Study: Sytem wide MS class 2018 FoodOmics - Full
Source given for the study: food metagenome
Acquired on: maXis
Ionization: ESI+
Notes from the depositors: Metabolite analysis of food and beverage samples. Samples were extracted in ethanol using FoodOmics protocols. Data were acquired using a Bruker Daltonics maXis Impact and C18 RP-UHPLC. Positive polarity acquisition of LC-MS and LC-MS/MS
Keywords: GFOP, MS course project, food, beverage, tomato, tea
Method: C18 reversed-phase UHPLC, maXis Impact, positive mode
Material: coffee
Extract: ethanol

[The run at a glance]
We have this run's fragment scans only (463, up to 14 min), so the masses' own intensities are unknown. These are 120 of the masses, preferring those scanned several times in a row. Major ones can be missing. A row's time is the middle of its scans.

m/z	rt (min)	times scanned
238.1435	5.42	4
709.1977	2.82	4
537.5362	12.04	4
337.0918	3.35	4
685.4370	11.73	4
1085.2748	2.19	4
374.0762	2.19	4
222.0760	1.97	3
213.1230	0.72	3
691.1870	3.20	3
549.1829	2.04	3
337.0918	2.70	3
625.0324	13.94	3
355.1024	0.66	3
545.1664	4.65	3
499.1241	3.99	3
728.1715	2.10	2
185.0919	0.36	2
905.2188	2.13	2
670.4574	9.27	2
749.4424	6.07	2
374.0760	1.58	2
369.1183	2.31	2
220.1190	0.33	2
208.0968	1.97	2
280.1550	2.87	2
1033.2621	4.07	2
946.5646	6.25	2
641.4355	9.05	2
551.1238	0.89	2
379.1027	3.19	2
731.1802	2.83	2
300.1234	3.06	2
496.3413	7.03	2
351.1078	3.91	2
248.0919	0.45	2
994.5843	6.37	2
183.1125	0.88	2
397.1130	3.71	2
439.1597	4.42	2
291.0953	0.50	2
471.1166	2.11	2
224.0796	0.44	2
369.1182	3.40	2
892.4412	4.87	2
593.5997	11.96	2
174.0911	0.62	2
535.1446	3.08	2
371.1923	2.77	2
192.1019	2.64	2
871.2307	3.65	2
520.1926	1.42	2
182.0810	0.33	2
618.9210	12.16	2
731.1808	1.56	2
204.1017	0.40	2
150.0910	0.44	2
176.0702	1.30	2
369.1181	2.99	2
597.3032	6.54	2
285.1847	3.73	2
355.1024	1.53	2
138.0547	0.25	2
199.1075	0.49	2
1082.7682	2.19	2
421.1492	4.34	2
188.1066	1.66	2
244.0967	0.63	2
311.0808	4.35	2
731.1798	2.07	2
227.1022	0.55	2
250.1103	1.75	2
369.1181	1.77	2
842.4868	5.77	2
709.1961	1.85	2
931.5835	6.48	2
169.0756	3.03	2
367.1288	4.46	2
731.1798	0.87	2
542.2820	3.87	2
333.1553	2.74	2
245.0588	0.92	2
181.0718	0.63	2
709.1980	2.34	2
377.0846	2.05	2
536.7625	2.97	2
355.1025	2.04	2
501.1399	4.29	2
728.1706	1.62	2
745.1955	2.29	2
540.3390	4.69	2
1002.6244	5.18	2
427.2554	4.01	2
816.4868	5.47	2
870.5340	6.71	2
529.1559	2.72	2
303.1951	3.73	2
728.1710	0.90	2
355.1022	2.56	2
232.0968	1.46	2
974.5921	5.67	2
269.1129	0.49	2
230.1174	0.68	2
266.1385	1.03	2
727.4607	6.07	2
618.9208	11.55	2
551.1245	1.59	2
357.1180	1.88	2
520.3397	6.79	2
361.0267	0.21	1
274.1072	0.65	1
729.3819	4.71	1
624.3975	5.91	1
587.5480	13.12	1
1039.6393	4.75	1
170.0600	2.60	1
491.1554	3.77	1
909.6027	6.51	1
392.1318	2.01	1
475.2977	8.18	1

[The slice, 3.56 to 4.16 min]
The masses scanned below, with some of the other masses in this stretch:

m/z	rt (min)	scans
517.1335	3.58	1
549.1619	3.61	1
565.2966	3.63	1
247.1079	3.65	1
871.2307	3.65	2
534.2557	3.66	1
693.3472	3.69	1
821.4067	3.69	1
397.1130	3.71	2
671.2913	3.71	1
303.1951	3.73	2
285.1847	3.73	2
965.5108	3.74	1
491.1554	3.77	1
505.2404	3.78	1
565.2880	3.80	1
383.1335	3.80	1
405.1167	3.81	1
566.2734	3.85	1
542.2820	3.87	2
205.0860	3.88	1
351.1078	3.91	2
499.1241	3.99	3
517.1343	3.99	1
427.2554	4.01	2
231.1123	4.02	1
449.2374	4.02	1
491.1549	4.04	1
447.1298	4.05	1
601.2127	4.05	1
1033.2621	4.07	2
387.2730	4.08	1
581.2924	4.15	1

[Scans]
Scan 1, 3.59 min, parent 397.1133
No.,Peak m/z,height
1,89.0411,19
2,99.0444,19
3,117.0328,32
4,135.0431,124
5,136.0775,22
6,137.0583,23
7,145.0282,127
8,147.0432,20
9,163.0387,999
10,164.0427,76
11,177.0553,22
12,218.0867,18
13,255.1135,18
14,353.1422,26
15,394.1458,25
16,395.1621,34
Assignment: Ion C18H21O10+, likely [M+H]+ of C18H20O10; structure open. Confidence 0.85.
Structure candidates for C18H20O10 [M+H]+, most likely first: COC(=O)C12CC(O)C(O)C(O1)C(COC(=O)C=Cc1ccc(O)c(O)c1)O2 (0.10); CC(=O)OC1(C(=O)O)CC(O)C(OC(=O)C=Cc2ccc(O)c(O)c2)C(O)C1 (0.04); CC(=O)OC1C(O)CC(O)(C(=O)O)CC1OC(=O)C=Cc1ccc(O)c(O)c1 (0.03); something else (0.83)
Annotated peaks: 135.0431 = C8H7O2+; 145.0282 = C9H5O2+

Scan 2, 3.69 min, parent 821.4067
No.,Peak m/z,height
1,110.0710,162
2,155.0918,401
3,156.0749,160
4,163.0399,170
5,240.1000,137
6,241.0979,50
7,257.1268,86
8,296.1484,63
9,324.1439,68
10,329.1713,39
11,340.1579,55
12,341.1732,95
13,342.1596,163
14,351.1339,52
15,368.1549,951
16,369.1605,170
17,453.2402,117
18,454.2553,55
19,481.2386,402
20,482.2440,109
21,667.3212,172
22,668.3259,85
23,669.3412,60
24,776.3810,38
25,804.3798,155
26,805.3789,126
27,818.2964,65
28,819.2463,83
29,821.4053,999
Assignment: Tentative composition C38H53N12O9+. Confidence 0.58.
Annotated peaks: 110.0710 = C5H8N3+; 155.0918 = C6H11N4O+; 241.0979 = C14H13N2O2+; 296.1484 = C15H22NO5+; 368.1549 = C15H22N5O6+; 804.3798 = C38H50N11O9+ (loss of NH3); 821.4053 = C38H53N12O9+ precursor

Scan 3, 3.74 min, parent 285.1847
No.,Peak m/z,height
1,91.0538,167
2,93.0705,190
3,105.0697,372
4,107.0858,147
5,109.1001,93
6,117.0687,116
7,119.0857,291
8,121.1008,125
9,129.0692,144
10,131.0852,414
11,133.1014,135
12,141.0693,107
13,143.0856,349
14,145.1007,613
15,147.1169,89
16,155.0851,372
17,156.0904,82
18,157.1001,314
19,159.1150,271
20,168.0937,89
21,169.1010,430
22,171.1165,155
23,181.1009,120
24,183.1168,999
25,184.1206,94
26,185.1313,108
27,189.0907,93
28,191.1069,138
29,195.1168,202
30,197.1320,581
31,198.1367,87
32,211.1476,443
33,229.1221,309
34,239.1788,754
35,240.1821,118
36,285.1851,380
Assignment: The ion is C19H25O2+. Confidence 0.99.
Annotated peaks: 91.0538 = C7H7+ (loss of C12H18O2); 93.0705 = C7H9+ (loss of C12H16O2); 105.0697 = C8H9+ (loss of C11H16O2); 107.0858 = C8H11+ (loss of C11H14O2); 109.1001 = C8H13+ (loss of C11H12O2); 117.0687 = C9H9+ (loss of C10H16O2); 119.0857 = C9H11+ (loss of C10H14O2); 121.1008 = C9H13+ (loss of C10H12O2); 129.0692 = C10H9+ (loss of C9H16O2); 131.0852 = C10H11+ (loss of C9H14O2); 133.1014 = C10H13+ (loss of C9H12O2); 141.0693 = C11H9+ (loss of C8H16O2); 143.0856 = C11H11+ (loss of C8H14O2); 145.1007 = C11H13+ (loss of C8H12O2); 147.1169 = C11H15+ (loss of C8H10O2); 155.0851 = C12H11+ (loss of C7H14O2); 157.1001 = C12H13+ (loss of C7H12O2); 169.1010 = C13H13+ (loss of C6H12O2); 171.1165 = C13H15+ (loss of C6H10O2); 181.1009 = C14H13+ (loss of C5H12O2); 183.1168 = C14H15+ (loss of C5H10O2); 185.1313 = C14H17+ (loss of C5H8O2); 189.0907 = C12H13O2+ (loss of C7H12); 191.1069 = C12H15O2+ (loss of C7H10); 195.1168 = C15H15+ (loss of C4H10O2); 197.1320 = C15H17+ (loss of C4H8O2); 211.1476 = C16H19+ (loss of C3H6O2); 229.1221 = C15H17O2+ (loss of C4H8); 239.1788 = C18H23+ (loss of CH2O2); 285.1851 = C19H25O2+ precursor

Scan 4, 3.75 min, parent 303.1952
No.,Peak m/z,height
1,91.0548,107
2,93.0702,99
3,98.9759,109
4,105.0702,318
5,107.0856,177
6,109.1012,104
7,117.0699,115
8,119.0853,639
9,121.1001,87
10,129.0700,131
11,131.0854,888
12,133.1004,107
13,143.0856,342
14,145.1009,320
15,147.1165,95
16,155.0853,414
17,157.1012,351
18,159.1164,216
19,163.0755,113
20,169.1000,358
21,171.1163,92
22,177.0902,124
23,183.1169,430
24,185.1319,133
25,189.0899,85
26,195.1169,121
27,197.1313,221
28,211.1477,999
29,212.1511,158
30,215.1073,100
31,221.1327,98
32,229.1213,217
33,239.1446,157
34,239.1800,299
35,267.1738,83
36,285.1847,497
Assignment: The ion is C19H27O3+. Confidence 1.00.
Annotated peaks: 91.0548 = C7H7+; 93.0702 = C7H9+; 105.0702 = C8H9+ (loss of C11H18O3); 107.0856 = C8H11+ (loss of C11H16O3); 109.1012 = C8H13+ (loss of C11H14O3); 117.0699 = C9H9+ (loss of C10H18O3); 119.0853 = C9H11+ (loss of C10H16O3); 121.1001 = C9H13+ (loss of C10H14O3); 129.0700 = C10H9+ (loss of C9H18O3); 131.0854 = C10H11+ (loss of C9H16O3); 133.1004 = C10H13+ (loss of C9H14O3); 143.0856 = C11H11+ (loss of C8H16O3); 145.1009 = C11H13+ (loss of C8H14O3); 147.1165 = C11H15+ (loss of C8H12O3); 155.0853 = C12H11+ (loss of C7H16O3); 157.1012 = C12H13+ (loss of C7H14O3); 159.1164 = C12H15+ (loss of C7H12O3); 163.0755 = C10H11O2+ (loss of C9H16O); 169.1000 = C13H13+ (loss of C6H14O3); 171.1163 = C13H15+ (loss of C6H12O3); 177.0902 = C11H13O2+ (loss of C8H14O); 183.1169 = C14H15+ (loss of C5H12O3); 185.1319 = C14H17+ (loss of C5H10O3); 189.0899 = C12H13O2+ (loss of C7H14O); 197.1313 = C15H17+ (loss of C4H10O3); 211.1477 = C16H19+ (loss of C3H8O3); 215.1073 = C14H15O2+ (loss of C5H12O); 221.1327 = C17H17+; 229.1213 = C15H17O2+ (loss of C4H10O); 239.1800 = C18H23+ (loss of CH2O2 + H2O); 267.1738 = C19H23O+ (loss of 2 H2O); 285.1847 = C19H25O2+ (loss of H2O)

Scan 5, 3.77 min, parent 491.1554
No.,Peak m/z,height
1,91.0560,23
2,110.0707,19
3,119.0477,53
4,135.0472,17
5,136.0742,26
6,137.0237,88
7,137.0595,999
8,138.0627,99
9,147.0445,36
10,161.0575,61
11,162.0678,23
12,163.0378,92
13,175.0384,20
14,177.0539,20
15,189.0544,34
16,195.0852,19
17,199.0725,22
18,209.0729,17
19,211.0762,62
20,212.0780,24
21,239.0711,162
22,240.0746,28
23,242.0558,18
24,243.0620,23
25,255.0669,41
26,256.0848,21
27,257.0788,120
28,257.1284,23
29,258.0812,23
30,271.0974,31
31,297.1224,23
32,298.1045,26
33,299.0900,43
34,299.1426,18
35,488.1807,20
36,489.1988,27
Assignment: The ion is C24H27O11+. This scan alone may not settle the call. Confidence 0.91.
Annotated peaks: 137.0237 = C7H5O3+; 137.0595 = C8H9O2+; 299.0900 = C17H15O5+ (loss of C7H12O6)

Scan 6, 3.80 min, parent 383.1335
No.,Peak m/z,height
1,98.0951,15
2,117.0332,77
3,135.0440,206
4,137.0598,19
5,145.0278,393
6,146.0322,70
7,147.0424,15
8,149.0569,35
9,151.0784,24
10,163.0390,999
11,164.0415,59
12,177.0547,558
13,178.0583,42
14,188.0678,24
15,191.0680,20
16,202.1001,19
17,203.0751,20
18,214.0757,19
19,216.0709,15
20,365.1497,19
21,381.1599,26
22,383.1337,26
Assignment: Ion C18H23O9+, likely [M+H]+ of C18H22O9; structure open. Confidence 0.94.
Structure candidates for C18H22O9 [M+H]+, most likely first: Ethyl chlorogenate, CCOC(=O)C1(O)CC(O)C(O)C(OC(=O)C=Cc2ccc(O)c(O)c2)C1 (0.44); Ethyl 4-O-caffeoylquinate, CCOC(=O)C1(O)CC(O)C(OC(=O)C=Cc2ccc(O)c(O)c2)C(O)C1 (0.06); COC(=O)C1(O)CC(O)C(OC(=O)C=Cc2ccc(O)c(OC)c2)C(O)C1 (0.03); something else (0.47)
Annotated peaks: 117.0332 = C8H5O+; 135.0440 = C8H7O2+; 145.0278 = C9H5O2+; 177.0547 = C10H9O3+; 383.1337 = C18H23O9+ precursor

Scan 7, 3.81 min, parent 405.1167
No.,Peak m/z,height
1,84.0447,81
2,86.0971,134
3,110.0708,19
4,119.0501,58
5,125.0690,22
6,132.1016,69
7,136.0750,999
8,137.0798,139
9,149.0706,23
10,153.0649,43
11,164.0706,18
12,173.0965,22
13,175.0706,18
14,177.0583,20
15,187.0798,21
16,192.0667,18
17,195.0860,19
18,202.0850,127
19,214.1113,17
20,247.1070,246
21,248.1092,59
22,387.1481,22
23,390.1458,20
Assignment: Comes out with scan 6, and together they fit one molecule, C18H22O9, as [M+H]+ there and [M+Na]+ here. Going by this scan only: Low-mass fragments fit 86.0971 C5H12N+, 84.0447 C4H6NO+.

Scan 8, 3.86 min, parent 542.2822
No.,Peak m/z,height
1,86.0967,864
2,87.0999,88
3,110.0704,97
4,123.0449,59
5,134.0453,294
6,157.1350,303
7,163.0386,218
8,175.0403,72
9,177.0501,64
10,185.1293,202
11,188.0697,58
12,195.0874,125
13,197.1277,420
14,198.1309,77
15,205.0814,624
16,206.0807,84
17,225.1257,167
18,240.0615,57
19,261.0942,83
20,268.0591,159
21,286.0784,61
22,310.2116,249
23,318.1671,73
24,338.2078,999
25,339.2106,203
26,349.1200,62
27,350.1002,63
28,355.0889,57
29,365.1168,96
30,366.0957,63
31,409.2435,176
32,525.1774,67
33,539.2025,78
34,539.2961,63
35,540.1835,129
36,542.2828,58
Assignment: Ion C24H40N5O9+, likely [M+H]+ of C24H39N5O9; structure open. Confidence 0.92.
Annotated peaks: 86.0967 = C5H12N+; 110.0704 = C5H8N3+; 177.0501 = C5H9N2O5+; 188.0697 = C11H10NO2+; 195.0874 = C8H11N4O2+; 197.1277 = C10H17N2O2+; 205.0814 = C7H13N2O5+; 206.0807 = C11H12NO3+; 225.1257 = C14H15N3+•; 240.0615 = C9H10N3O5+; 268.0591 = C15H10NO4+; 286.0784 = C9H12N5O6+; 310.2116 = C16H28N3O3+; 338.2078 = C17H28N3O4+; 542.2828 = C24H40N5O9+ precursor

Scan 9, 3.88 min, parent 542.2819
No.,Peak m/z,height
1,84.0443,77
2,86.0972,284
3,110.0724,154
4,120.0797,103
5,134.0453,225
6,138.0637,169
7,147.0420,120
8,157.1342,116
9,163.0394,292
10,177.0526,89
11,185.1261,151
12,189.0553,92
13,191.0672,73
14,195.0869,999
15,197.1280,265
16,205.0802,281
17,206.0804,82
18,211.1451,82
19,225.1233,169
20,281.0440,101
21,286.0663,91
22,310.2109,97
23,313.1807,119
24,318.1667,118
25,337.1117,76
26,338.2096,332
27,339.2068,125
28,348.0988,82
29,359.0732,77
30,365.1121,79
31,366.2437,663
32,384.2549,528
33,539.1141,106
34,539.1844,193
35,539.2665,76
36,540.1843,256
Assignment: Ion C24H40N5O9+, likely [M+H]+ of C24H39N5O9; structure open. This scan alone may not settle the call. Confidence 0.88.
Annotated peaks: 84.0443 = C4H6NO+; 86.0972 = C5H12N+; 120.0797 = C8H10N+; 147.0420 = C7H5N3O+•; 157.1342 = C8H17N2O+; 197.1280 = C10H17N2O2+; 206.0804 = C11H12NO3+; 225.1233 = C11H17N2O3+; 286.0663 = C10H12N3O7+; 310.2109 = C16H28N3O3+; 313.1807 = C20H25O3+; 338.2096 = C22H28NO2+; 339.2068 = C21H27N2O2+

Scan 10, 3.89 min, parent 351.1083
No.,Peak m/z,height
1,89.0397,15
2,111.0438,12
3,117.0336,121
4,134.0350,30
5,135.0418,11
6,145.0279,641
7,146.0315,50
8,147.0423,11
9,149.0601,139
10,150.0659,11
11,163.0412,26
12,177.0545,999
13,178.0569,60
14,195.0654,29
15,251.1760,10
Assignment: The ion is C17H19O8+. Confidence 1.00. Class: Cinnamic acids and derivatives.
Annotated peaks: 117.0336 = C8H5O+; 145.0279 = C9H5O2+; 149.0601 = C9H9O2+; 177.0545 = C10H9O3+ (loss of C7H10O5)

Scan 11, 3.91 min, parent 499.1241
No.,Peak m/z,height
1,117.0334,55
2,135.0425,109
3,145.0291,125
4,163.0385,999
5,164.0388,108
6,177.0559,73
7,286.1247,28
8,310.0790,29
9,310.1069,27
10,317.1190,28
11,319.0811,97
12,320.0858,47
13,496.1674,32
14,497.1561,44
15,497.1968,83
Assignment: The ion is C25H23O11+. This scan alone may not settle the call. Confidence 0.98.
Structure candidates, most likely first: Isochlorogenic acid A, O=C(C=Cc1ccc(O)c(O)c1)OC1CC(O)(C(=O)O)CC(OC(=O)C=Cc2ccc(O)c(O)c2)C1O as [M+H-H2O]+ (0.25); Cynarin, O=C(C=Cc1ccc(O)c(O)c1)OC1CC(OC(=O)C=Cc2ccc(O)c(O)c2)(C(=O)O)CC(O)C1O as [M+H-H2O]+ (0.08); 3,4-Dicaffeoyl-1,5-quinolactone, O=C(C=Cc1ccc(O)c(O)c1)OC1CC2(O)CC(OC2=O)C1OC(=O)C=Cc1ccc(O)c(O)c1 as [M+H]+ (0.07); 3,4-di-O-caffeoylquinic acid, O=C(C=Cc1ccc(O)c(O)c1)OC1CC(O)(C(=O)O)CC(O)C1OC(=O)C=Cc1ccc(O)c(O)c1 as [M+H-H2O]+ (0.05); O=C(C=Cc1ccc(O)c(O)c1)OC1C=CC(O)(C(=O)O)CC1OC(=O)C=Cc1ccc(O)c(O)c1 as [M+H]+ (0.04); something else (0.51)
Annotated peaks: 117.0334 = C8H5O+; 145.0291 = C9H5O2+; 319.0811 = C16H15O7+ (loss of C9H8O4)

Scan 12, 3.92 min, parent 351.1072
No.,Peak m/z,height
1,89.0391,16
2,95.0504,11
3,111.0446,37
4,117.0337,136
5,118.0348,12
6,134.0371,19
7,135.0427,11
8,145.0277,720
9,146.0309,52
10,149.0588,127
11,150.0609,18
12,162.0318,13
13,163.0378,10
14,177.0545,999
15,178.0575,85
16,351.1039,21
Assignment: The ion is C17H19O8+. Confidence 1.00. Class: Cinnamic acids and derivatives.
Annotated peaks: 117.0337 = C8H5O+; 145.0277 = C9H5O2+; 149.0588 = C9H9O2+; 177.0545 = C10H9O3+ (loss of C7H10O5); 351.1039 = C17H19O8+ precursor

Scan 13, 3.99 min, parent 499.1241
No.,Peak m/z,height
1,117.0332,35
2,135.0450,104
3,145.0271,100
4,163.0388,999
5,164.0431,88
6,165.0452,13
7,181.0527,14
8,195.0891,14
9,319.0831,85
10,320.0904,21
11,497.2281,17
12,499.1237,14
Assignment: The ion is C25H23O11+. This scan alone may not settle the call. Confidence 0.97.

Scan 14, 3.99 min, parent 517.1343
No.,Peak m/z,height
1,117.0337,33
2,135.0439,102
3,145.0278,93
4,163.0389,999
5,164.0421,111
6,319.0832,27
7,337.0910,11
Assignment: Isochlorogenic acid A, O=C(C=Cc1ccc(O)c(O)c1)OC1CC(O)(C(=O)O)CC(OC(=O)C=Cc2ccc(O)c(O)c2)C1O or a close isomer (C25H24O12, [M+H]+). Confidence 0.95. Class: Organooxygen compounds.
Structure candidates for C25H24O12 [M+H]+, most likely first: Isochlorogenic acid A, O=C(C=Cc1ccc(O)c(O)c1)OC1CC(O)(C(=O)O)CC(OC(=O)C=Cc2ccc(O)c(O)c2)C1O (0.42); 3,4-di-O-caffeoylquinic acid, O=C(C=Cc1ccc(O)c(O)c1)OC1CC(O)(C(=O)O)CC(O)C1OC(=O)C=Cc1ccc(O)c(O)c1 (0.17); Cynarin, O=C(C=Cc1ccc(O)c(O)c1)OC1CC(OC(=O)C=Cc2ccc(O)c(O)c2)(C(=O)O)CC(O)C1O (0.13); 1,4-Dicaffeoylquinic acid, O=C(C=Cc1ccc(O)c(O)c1)OC1C(O)CC(OC(=O)C=Cc2ccc(O)c(O)c2)(C(=O)O)CC1O (0.06); something else (0.22)
Annotated peaks: 135.0439 = C8H7O2+; 145.0278 = C9H5O2+

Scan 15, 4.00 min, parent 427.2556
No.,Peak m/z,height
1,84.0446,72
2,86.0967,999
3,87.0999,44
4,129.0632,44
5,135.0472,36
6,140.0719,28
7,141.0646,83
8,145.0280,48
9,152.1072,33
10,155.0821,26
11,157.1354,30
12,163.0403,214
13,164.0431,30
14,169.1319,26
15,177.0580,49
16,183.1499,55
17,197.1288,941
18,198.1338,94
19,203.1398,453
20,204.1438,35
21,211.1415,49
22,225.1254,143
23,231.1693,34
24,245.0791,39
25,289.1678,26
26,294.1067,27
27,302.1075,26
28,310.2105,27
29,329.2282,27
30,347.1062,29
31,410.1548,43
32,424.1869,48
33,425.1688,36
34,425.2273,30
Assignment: Low-mass fragments fit 86.0967 C5H12N+, 84.0446 C4H6NO+.

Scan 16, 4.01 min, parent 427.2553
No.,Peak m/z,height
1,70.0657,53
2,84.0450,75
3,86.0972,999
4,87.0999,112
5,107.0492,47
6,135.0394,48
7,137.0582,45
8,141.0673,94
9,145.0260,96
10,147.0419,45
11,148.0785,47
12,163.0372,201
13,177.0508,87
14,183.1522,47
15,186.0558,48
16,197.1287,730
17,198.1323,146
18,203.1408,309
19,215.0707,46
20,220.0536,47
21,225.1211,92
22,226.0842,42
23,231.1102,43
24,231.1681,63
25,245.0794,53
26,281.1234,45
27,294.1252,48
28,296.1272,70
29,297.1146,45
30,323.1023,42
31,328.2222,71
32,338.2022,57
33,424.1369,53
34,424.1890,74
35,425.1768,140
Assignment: Low-mass fragments fit 84.0450 C4H6NO+, 70.0657 C4H8N+.

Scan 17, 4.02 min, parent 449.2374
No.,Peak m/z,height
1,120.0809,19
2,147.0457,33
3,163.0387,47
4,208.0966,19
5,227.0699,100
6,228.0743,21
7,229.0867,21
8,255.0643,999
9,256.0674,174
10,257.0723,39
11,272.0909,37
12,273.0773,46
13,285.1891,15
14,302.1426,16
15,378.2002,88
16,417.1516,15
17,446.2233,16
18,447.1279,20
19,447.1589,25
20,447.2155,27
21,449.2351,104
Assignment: The ion is C20H34N4NaO6+. This ion alone may not settle the call. Some main peaks are unassigned, so the spectrum may be mixed.

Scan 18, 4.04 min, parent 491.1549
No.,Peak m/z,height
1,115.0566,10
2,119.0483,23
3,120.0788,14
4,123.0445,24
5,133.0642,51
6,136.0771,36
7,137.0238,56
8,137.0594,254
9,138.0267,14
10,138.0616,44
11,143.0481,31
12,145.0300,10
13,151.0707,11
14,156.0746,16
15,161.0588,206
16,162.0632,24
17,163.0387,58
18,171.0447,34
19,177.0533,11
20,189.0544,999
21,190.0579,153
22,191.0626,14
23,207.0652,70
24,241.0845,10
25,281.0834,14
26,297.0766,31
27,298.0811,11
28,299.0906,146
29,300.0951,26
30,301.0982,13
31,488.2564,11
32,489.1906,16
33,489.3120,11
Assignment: Tentative composition C24H27O11+. Confidence 0.58.
Annotated peaks: 133.0642 = C9H9O+; 137.0238 = C7H5O3+; 137.0594 = C8H9O2+; 161.0588 = C10H9O2+; 189.0544 = C11H9O3+; 207.0652 = C11H11O4+; 299.0906 = C17H15O5+ (loss of C7H12O6)

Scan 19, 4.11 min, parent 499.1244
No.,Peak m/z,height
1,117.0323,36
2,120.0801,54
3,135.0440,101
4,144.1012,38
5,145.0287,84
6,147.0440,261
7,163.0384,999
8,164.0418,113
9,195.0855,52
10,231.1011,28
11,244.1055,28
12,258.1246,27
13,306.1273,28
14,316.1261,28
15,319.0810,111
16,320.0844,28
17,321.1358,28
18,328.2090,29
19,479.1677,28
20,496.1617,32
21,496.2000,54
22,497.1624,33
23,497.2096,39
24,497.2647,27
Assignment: [M+H-H2O]+ of C25H24O12; probably Isochlorogenic acid A, O=C(C=Cc1ccc(O)c(O)c1)OC1CC(O)(C(=O)O)CC(OC(=O)C=Cc2ccc(O)c(O)c2)C1O or a near isomer. Confidence 0.89. Class: Organooxygen compounds.
Structure candidates, most likely first: Isochlorogenic acid A, O=C(C=Cc1ccc(O)c(O)c1)OC1CC(O)(C(=O)O)CC(OC(=O)C=Cc2ccc(O)c(O)c2)C1O as [M+H-H2O]+ (0.38); 3,4-di-O-caffeoylquinic acid, O=C(C=Cc1ccc(O)c(O)c1)OC1CC(O)(C(=O)O)CC(O)C1OC(=O)C=Cc1ccc(O)c(O)c1 as [M+H-H2O]+ (0.06); Cynarin, O=C(C=Cc1ccc(O)c(O)c1)OC1CC(OC(=O)C=Cc2ccc(O)c(O)c2)(C(=O)O)CC(O)C1O as [M+H-H2O]+ (0.06); 3,4-Dicaffeoyl-1,5-quinolactone, O=C(C=Cc1ccc(O)c(O)c1)OC1CC2(O)CC(OC2=O)C1OC(=O)C=Cc1ccc(O)c(O)c1 as [M+H]+ (0.05); something else (0.45)
Annotated peaks: 135.0440 = C8H7O2+; 145.0287 = C9H5O2+; 147.0440 = C9H7O2+; 319.0810 = C16H15O7+ (loss of C9H8O4)

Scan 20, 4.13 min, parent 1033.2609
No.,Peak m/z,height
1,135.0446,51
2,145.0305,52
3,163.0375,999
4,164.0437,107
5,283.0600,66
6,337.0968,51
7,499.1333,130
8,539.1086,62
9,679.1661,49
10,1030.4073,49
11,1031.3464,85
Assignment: Appears at about the same time as scan 14, and together they fit one molecule, C25H24O12, as [M+H]+ there and [2M+H]+ here. The ion is then C50H49O24+.

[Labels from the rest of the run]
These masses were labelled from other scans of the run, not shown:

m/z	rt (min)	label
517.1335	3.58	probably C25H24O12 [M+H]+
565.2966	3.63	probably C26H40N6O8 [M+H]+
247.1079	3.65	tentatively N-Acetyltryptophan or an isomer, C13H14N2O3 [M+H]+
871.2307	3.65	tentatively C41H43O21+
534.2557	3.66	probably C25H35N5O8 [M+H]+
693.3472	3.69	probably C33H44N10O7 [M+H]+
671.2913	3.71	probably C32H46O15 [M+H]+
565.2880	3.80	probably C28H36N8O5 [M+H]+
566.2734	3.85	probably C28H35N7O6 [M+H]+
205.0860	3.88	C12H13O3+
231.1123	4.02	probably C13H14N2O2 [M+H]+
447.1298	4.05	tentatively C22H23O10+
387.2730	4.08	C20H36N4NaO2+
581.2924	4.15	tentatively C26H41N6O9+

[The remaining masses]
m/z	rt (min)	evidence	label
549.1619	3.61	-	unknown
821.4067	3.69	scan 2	tentatively C38H53N12O9+
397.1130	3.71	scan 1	probably C18H20O10 [M+H]+
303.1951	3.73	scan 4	C19H27O3+
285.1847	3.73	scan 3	C19H25O2+
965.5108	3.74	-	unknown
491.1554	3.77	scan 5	probably C24H27O11+
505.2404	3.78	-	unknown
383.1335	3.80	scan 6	probably C18H22O9 [M+H]+
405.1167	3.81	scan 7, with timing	probably [M+Na]+ of the molecule that gives 383.1335 (C18H22O9)
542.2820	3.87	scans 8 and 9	probably C24H39N5O9 [M+H]+
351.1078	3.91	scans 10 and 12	C17H19O8+
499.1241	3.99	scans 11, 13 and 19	likely Isochlorogenic acid A or an isomer, C25H24O12 [M+H-H2O]+
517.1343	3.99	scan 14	Isochlorogenic acid A or an isomer, C25H24O12 [M+H]+
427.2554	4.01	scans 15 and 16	unknown
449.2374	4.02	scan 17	probably C20H34N4NaO6+ (the spectrum may be mixed)
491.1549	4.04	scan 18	tentatively C24H27O11+
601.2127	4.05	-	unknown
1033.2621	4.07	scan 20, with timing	probably [2M+H]+ of the molecule that gives 517.1343 (Isochlorogenic acid A or an isomer)

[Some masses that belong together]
- At 3.80 min, 2 masses probably come from one molecule, C18H22O9: 383.1335 [M+H]+ and 405.1167 [M+Na]+.
- At 3.99 min, 2 masses probably come from one molecule, Isochlorogenic acid A or an isomer (C25H24O12): 517.1343 [M+H]+ and 1033.2621 [2M+H]+.